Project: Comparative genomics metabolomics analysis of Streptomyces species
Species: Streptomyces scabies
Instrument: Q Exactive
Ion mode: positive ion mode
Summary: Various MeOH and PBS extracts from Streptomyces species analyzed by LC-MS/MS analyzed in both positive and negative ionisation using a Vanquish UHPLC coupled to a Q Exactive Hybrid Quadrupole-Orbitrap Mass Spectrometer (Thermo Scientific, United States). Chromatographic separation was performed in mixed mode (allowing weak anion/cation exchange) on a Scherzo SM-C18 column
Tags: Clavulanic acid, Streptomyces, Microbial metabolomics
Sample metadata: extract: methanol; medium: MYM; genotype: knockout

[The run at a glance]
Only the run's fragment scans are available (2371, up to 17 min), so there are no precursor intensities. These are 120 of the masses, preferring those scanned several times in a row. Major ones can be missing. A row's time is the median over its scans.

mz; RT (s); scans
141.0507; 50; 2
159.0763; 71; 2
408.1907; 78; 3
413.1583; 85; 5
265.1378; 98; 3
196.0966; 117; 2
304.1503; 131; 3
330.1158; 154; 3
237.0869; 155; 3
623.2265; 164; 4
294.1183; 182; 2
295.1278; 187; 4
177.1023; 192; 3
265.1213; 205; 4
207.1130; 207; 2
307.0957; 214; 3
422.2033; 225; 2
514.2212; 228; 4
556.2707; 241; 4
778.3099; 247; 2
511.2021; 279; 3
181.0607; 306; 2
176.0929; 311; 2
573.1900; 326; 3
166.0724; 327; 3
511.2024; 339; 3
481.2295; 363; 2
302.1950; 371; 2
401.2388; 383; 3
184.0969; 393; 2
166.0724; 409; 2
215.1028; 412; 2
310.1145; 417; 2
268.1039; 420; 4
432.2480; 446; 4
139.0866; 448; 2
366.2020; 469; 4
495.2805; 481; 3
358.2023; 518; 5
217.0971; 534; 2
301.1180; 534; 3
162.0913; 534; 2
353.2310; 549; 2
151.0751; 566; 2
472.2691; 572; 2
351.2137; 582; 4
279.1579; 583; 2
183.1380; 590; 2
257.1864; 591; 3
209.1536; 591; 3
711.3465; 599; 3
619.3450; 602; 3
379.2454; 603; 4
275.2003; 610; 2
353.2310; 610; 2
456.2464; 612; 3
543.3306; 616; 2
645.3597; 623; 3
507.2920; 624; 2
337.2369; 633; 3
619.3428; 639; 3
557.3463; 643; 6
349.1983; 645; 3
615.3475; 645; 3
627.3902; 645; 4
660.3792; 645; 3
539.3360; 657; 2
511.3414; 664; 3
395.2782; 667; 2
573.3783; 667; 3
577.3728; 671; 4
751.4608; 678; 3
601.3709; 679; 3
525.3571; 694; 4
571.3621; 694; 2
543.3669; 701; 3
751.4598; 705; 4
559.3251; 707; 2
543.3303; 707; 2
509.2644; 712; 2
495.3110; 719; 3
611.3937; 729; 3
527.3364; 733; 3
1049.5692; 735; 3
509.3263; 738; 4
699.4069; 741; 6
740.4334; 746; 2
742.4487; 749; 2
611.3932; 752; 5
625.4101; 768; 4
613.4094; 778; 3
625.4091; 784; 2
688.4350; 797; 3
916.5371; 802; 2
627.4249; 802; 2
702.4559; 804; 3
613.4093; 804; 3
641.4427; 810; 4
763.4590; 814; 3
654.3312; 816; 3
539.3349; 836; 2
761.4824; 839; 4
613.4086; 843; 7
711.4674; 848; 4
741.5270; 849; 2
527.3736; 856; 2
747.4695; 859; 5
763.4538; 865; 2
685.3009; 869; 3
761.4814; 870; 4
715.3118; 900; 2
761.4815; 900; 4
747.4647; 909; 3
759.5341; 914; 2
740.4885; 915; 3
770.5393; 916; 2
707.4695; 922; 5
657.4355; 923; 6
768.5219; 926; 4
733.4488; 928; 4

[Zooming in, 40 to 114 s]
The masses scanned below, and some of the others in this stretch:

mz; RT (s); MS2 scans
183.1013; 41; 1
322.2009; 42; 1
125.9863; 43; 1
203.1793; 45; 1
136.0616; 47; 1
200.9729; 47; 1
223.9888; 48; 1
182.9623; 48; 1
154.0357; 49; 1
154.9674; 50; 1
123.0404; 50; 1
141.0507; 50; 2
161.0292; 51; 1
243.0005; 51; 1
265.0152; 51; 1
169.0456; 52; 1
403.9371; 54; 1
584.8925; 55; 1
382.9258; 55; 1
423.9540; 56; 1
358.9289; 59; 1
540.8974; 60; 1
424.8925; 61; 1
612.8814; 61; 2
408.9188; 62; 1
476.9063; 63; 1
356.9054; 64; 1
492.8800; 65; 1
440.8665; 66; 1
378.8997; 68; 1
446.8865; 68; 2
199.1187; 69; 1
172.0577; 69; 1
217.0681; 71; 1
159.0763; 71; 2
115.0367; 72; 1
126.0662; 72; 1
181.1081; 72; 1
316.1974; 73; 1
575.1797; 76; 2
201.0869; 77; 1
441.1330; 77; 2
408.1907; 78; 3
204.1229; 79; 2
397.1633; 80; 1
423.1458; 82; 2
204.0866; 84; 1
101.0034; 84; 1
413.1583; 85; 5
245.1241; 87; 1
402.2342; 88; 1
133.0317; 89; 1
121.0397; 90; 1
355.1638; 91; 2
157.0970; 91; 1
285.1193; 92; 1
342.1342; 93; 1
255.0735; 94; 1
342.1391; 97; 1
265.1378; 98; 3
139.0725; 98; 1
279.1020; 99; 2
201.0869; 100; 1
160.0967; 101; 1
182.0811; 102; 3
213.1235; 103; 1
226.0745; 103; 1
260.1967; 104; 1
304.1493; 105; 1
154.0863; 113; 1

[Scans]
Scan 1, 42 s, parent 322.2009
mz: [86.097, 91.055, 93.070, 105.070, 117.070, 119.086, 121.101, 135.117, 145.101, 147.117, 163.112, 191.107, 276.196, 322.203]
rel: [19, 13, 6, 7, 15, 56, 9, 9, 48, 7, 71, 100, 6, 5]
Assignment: [M+H]+ of C18H27NO4; a weak lead is CFA-L-isoleucine, CCC1C=C(C(=O)NC(C(=O)O)C(C)CC)C2CCC(=O)C2C1 or something close to it. Class: Carboxylic acids and derivatives.

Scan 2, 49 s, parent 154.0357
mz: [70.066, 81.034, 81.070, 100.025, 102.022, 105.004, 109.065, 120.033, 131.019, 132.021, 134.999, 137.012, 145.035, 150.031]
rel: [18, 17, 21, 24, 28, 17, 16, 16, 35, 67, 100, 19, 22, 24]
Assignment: No annotation.

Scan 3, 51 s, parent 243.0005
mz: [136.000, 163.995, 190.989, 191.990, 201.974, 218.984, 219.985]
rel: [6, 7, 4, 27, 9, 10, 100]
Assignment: Likely inorganic or metal-containing ion.

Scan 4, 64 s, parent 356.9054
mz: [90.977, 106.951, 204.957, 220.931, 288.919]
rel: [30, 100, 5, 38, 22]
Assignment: Likely inorganic or metal-containing ion.

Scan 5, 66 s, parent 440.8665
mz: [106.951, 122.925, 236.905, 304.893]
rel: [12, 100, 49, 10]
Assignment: Likely inorganic or metal-containing ion.

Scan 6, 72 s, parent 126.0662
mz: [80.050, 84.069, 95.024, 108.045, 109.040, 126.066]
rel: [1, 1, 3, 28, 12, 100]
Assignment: Likely formula C5H7N3O ([M+H]+, ion C5H8N3O+).

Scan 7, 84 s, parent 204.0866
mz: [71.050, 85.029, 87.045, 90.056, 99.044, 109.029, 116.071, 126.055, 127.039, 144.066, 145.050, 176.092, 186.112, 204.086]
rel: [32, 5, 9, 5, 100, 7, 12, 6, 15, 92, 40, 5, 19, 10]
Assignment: Ion formula C8H14NO5+; adduct and structure open.

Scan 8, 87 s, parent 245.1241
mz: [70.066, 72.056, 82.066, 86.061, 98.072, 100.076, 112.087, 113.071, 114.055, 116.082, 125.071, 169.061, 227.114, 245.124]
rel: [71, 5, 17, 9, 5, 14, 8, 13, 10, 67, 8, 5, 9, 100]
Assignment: Ion formula C9H17N4O4+; adduct and structure open.
Structure candidates for C9H16N4O4 [M+H]+, most likely first:
N=C(N)NCCC(O)C(C(=O)O)N1CCC1=O, p=0.11
other, p=0.89

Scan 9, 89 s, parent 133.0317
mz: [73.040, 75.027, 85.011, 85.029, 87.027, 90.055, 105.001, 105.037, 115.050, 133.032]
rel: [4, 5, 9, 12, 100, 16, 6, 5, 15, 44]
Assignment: Likely formula C5H8O2S ([M+H]+, ion C5H9O2S+).
Structure candidates for C5H8O2S [M+H]+, most likely first:
3-methylsulfanyloxolan-2-one, CSC1CCOC1=O, p=0.49
C=CCOC(=O)SC (in silico), p=0.04
other, p=0.47

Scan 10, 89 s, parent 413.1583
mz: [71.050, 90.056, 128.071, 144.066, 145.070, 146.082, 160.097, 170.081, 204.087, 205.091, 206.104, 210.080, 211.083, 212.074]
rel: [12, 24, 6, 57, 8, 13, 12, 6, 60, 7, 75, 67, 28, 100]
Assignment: Neutral losses: C8H13NO5 to 210.080. Low-mass fragments fit 160.097 C7H14NO3+, 146.082 C6H12NO3+, 144.066 C6H10NO3+, 90.056 C3H8NO2+, 71.050 C4H7O+.

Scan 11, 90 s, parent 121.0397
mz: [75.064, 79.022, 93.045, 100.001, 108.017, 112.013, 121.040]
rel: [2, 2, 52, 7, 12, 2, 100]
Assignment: Likely formula C6H4N2O ([M+H]+, ion C6H5N2O+).

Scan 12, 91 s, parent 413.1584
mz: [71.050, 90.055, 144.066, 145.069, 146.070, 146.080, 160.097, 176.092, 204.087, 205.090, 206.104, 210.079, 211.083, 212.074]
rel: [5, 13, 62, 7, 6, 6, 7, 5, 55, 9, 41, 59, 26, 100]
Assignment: Neutral losses: C8H13NO5 to 210.079. Low-mass fragments fit 160.097 C7H14NO3+, 144.066 C6H10NO3+, 90.055 C3H8NO2+, 71.050 C4H7O+.

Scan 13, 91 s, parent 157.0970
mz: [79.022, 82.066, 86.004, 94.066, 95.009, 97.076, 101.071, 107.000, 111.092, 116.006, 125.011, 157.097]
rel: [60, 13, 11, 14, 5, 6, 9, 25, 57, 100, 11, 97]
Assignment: Ion formula C7H13N2O2+; adduct and structure open. This ion alone may not settle the call. Much of the strong signal is not assigned to this ion.

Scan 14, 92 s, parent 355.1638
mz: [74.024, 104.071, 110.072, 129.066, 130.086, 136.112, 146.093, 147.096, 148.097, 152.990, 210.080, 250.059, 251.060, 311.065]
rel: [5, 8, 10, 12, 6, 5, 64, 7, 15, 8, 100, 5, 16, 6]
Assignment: Low-mass fragments fit 148.097 C6H14NO3+, 146.093 C5H12N3O2+, 129.066 C5H9N2O2+, 110.072 C5H8N3+, 104.071 C4H10NO2+.

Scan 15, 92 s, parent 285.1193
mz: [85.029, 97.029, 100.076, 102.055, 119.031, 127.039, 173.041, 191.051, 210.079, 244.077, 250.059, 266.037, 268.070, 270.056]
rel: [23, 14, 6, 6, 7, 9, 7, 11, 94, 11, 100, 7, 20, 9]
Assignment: Best ion formula, uncertain: C11H17N4O5+. This scan alone may not settle the call. Much of the strong signal is not assigned to this ion.

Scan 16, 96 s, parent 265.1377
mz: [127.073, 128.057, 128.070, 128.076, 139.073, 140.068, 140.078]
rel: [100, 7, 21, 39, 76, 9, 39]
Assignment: Tentatively Nc1nc(N)nc(NCNc2nc(N)nc(N)n2)n1 (C7H12N12, [M+H]+).
Structure candidates for C7H12N12 [M+H]+, most likely first:
Nc1nc(N)nc(NCNc2nc(N)nc(N)n2)n1, p=0.62
other, p=0.38

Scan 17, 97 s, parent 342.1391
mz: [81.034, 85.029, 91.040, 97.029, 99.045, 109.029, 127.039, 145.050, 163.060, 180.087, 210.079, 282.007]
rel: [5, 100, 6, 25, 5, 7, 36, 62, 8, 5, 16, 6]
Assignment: Likely formula C12H20O10 ([M+NH4]+, ion C12H24NO10+).
Structure candidates for C12H20O10 [M+NH4]+, most likely first:
bis-fructose 2',1:2,1'-dianhydride, OCC1OC2(COC3(CO2)OC(CO)C(O)C3O)C(O)C1O, p=0.11
OCC1OC(O)C(O)C(O)C1OC1OC2COC(C2O)C1O, p=0.10
OCC1OC2OCC3(OCC(O)C(O)C3O)OC2C(O)C1O, p=0.10
OCC1OC2OC3C(OC(CO)C(O)C3O)OC2C(O)C1O, p=0.10
OCC1OC2OCC3(OC(CO)C(O)C3O)OC2C(O)C1O, p=0.09
other, p=0.50

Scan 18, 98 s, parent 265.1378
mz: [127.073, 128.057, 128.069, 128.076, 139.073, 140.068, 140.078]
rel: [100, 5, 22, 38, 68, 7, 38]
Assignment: Tentatively Nc1nc(N)nc(NCNc2nc(N)nc(N)n2)n1 (C7H12N12, [M+H]+).
Structure candidates for C7H12N12 [M+H]+, most likely first:
Nc1nc(N)nc(NCNc2nc(N)nc(N)n2)n1, p=0.63
other, p=0.37

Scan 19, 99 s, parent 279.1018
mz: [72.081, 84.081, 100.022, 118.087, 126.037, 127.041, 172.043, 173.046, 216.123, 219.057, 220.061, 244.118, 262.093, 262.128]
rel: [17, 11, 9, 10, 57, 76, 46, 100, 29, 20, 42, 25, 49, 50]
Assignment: Low-mass fragments fit 118.087 C5H12NO2+, 84.081 C5H10N+, 72.081 C4H10N+.

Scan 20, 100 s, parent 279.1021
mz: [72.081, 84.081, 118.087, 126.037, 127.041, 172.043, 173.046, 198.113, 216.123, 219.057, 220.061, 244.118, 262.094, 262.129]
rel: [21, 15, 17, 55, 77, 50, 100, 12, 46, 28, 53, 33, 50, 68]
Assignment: Low-mass fragments fit 118.087 C5H12NO2+, 84.081 C5H10N+, 72.081 C4H10N+. Commonly read as 84.081 (lysine or pipecolate immonium), though other structures fit.

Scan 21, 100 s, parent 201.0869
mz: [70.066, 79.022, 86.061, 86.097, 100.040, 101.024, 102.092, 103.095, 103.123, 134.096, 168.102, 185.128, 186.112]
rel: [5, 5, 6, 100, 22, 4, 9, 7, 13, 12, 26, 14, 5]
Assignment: Best ion formula, uncertain: C8H13N2O4+.

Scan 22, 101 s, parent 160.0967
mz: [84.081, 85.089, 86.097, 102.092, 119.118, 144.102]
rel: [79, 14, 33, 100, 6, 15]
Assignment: Likely formula C7H13NO3 ([M+H]+, ion C7H14NO3+).

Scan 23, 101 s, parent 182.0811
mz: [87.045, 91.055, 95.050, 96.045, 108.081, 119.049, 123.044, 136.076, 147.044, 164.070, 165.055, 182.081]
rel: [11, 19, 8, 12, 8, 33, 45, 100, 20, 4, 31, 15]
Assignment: Ion formula C9H12NO3+; adduct and structure open.

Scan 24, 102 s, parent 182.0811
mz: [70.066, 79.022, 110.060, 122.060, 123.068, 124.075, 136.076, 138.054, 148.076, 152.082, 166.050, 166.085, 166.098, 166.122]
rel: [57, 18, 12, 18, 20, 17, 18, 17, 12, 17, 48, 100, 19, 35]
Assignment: Ion formula C9H12NO3+; adduct and structure open.

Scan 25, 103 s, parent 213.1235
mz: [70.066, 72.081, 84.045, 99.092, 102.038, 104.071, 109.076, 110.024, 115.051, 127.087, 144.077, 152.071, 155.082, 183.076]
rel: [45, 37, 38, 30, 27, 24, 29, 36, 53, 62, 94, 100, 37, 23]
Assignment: Likely formula C10H16N2O3 ([M+H]+, ion C10H17N2O3+). This scan alone may not settle the call.
Structure candidates for C10H16N2O3 [M+H]+, most likely first:
Pro-Pro, O=C(O)C1CCCN1C(=O)C1CCCN1, p=0.38
other, p=0.62

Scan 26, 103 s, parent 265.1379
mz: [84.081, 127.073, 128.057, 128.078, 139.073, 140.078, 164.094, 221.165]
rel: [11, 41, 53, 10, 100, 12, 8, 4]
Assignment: Tentatively Nc1nc(N)nc(NCNc2nc(N)nc(N)n2)n1 (C7H12N12, [M+H]+).
Structure candidates for C7H12N12 [M+H]+, most likely first:
Nc1nc(N)nc(NCNc2nc(N)nc(N)n2)n1, p=0.60
other, p=0.40

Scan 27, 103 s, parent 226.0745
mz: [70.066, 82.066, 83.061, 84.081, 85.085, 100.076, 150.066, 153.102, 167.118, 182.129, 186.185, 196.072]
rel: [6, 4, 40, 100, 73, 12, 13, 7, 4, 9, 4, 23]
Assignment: Low-mass fragments fit 100.076 C5H10NO+, 84.081 C5H10N+, 83.061 C4H7N2+, 70.066 C4H8N+. Commonly read as 84.081 (lysine or pipecolate immonium), though other structures fit.

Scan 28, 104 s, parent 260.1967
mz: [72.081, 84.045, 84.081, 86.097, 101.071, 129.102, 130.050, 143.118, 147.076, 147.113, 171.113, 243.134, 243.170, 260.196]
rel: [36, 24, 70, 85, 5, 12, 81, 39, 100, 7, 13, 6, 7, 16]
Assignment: Likely formula C12H25N3O3 ([M+H]+, ion C12H26N3O3+).

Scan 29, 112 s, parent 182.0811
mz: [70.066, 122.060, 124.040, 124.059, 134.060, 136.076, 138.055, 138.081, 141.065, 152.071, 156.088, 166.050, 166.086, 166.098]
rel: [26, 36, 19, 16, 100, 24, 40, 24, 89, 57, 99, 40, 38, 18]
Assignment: Likely formula C9H11NO3 ([M+H]+, ion C9H12NO3+).

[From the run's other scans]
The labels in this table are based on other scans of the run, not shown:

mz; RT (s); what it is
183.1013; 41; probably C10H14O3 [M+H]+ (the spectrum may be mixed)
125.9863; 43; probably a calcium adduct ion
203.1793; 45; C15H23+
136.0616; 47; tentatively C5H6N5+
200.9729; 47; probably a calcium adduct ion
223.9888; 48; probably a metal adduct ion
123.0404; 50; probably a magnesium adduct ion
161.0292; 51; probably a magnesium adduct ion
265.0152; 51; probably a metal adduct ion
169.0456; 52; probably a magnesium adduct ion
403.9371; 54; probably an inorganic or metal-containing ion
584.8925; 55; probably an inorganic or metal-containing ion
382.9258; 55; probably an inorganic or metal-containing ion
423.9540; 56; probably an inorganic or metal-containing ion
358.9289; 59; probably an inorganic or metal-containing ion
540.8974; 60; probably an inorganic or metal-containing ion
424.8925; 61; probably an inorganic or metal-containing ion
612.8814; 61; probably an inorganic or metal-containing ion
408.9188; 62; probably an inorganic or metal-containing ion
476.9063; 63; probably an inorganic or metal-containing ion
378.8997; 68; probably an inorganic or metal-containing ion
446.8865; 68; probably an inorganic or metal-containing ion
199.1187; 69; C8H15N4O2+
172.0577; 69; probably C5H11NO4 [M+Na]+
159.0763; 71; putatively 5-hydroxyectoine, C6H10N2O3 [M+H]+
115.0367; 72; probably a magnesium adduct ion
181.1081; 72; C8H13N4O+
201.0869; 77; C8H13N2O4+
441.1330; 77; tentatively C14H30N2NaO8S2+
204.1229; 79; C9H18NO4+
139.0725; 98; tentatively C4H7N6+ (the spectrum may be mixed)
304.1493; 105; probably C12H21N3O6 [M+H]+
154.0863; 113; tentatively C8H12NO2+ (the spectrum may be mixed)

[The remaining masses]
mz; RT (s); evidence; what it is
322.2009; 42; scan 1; tentatively CFA-L-isoleucine or an isomer, C18H27NO4 [M+H]+
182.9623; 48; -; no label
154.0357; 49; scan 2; no label
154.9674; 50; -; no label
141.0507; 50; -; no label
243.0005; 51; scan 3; probably an inorganic or metal-containing ion
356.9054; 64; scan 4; probably an inorganic or metal-containing ion
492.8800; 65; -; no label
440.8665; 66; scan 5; probably an inorganic or metal-containing ion
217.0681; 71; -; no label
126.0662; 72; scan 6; probably C5H7N3O [M+H]+
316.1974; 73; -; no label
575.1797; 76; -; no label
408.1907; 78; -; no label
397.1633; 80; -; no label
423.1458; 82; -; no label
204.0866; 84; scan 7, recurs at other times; C8H14NO5+ (perhaps background, or a peak's tail)
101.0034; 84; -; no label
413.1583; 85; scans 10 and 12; no label
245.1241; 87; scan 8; C9H17N4O4+
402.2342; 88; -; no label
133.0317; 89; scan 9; probably C5H8O2S [M+H]+
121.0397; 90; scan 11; probably C6H4N2O [M+H]+
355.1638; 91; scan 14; no label
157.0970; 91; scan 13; probably C7H13N2O2+ (the spectrum may be mixed)
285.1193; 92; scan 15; tentatively C11H17N4O5+ (the spectrum may be mixed)
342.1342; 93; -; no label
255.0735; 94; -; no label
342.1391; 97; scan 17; probably C12H20O10 [M+NH4]+
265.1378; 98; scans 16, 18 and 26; tentatively Nc1nc(N)nc(NCNc2nc(N)nc(N)n2)n1, C7H12N12 [M+H]+, usually a lab contaminant
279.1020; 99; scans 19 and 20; no label
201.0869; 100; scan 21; tentatively C8H13N2O4+
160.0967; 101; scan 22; probably C7H13NO3 [M+H]+
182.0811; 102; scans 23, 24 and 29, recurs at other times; probably C9H11NO3 [M+H]+ (perhaps background, or a peak's tail)
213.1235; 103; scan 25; probably C10H16N2O3 [M+H]+
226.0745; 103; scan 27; no label
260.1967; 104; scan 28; probably C12H25N3O3 [M+H]+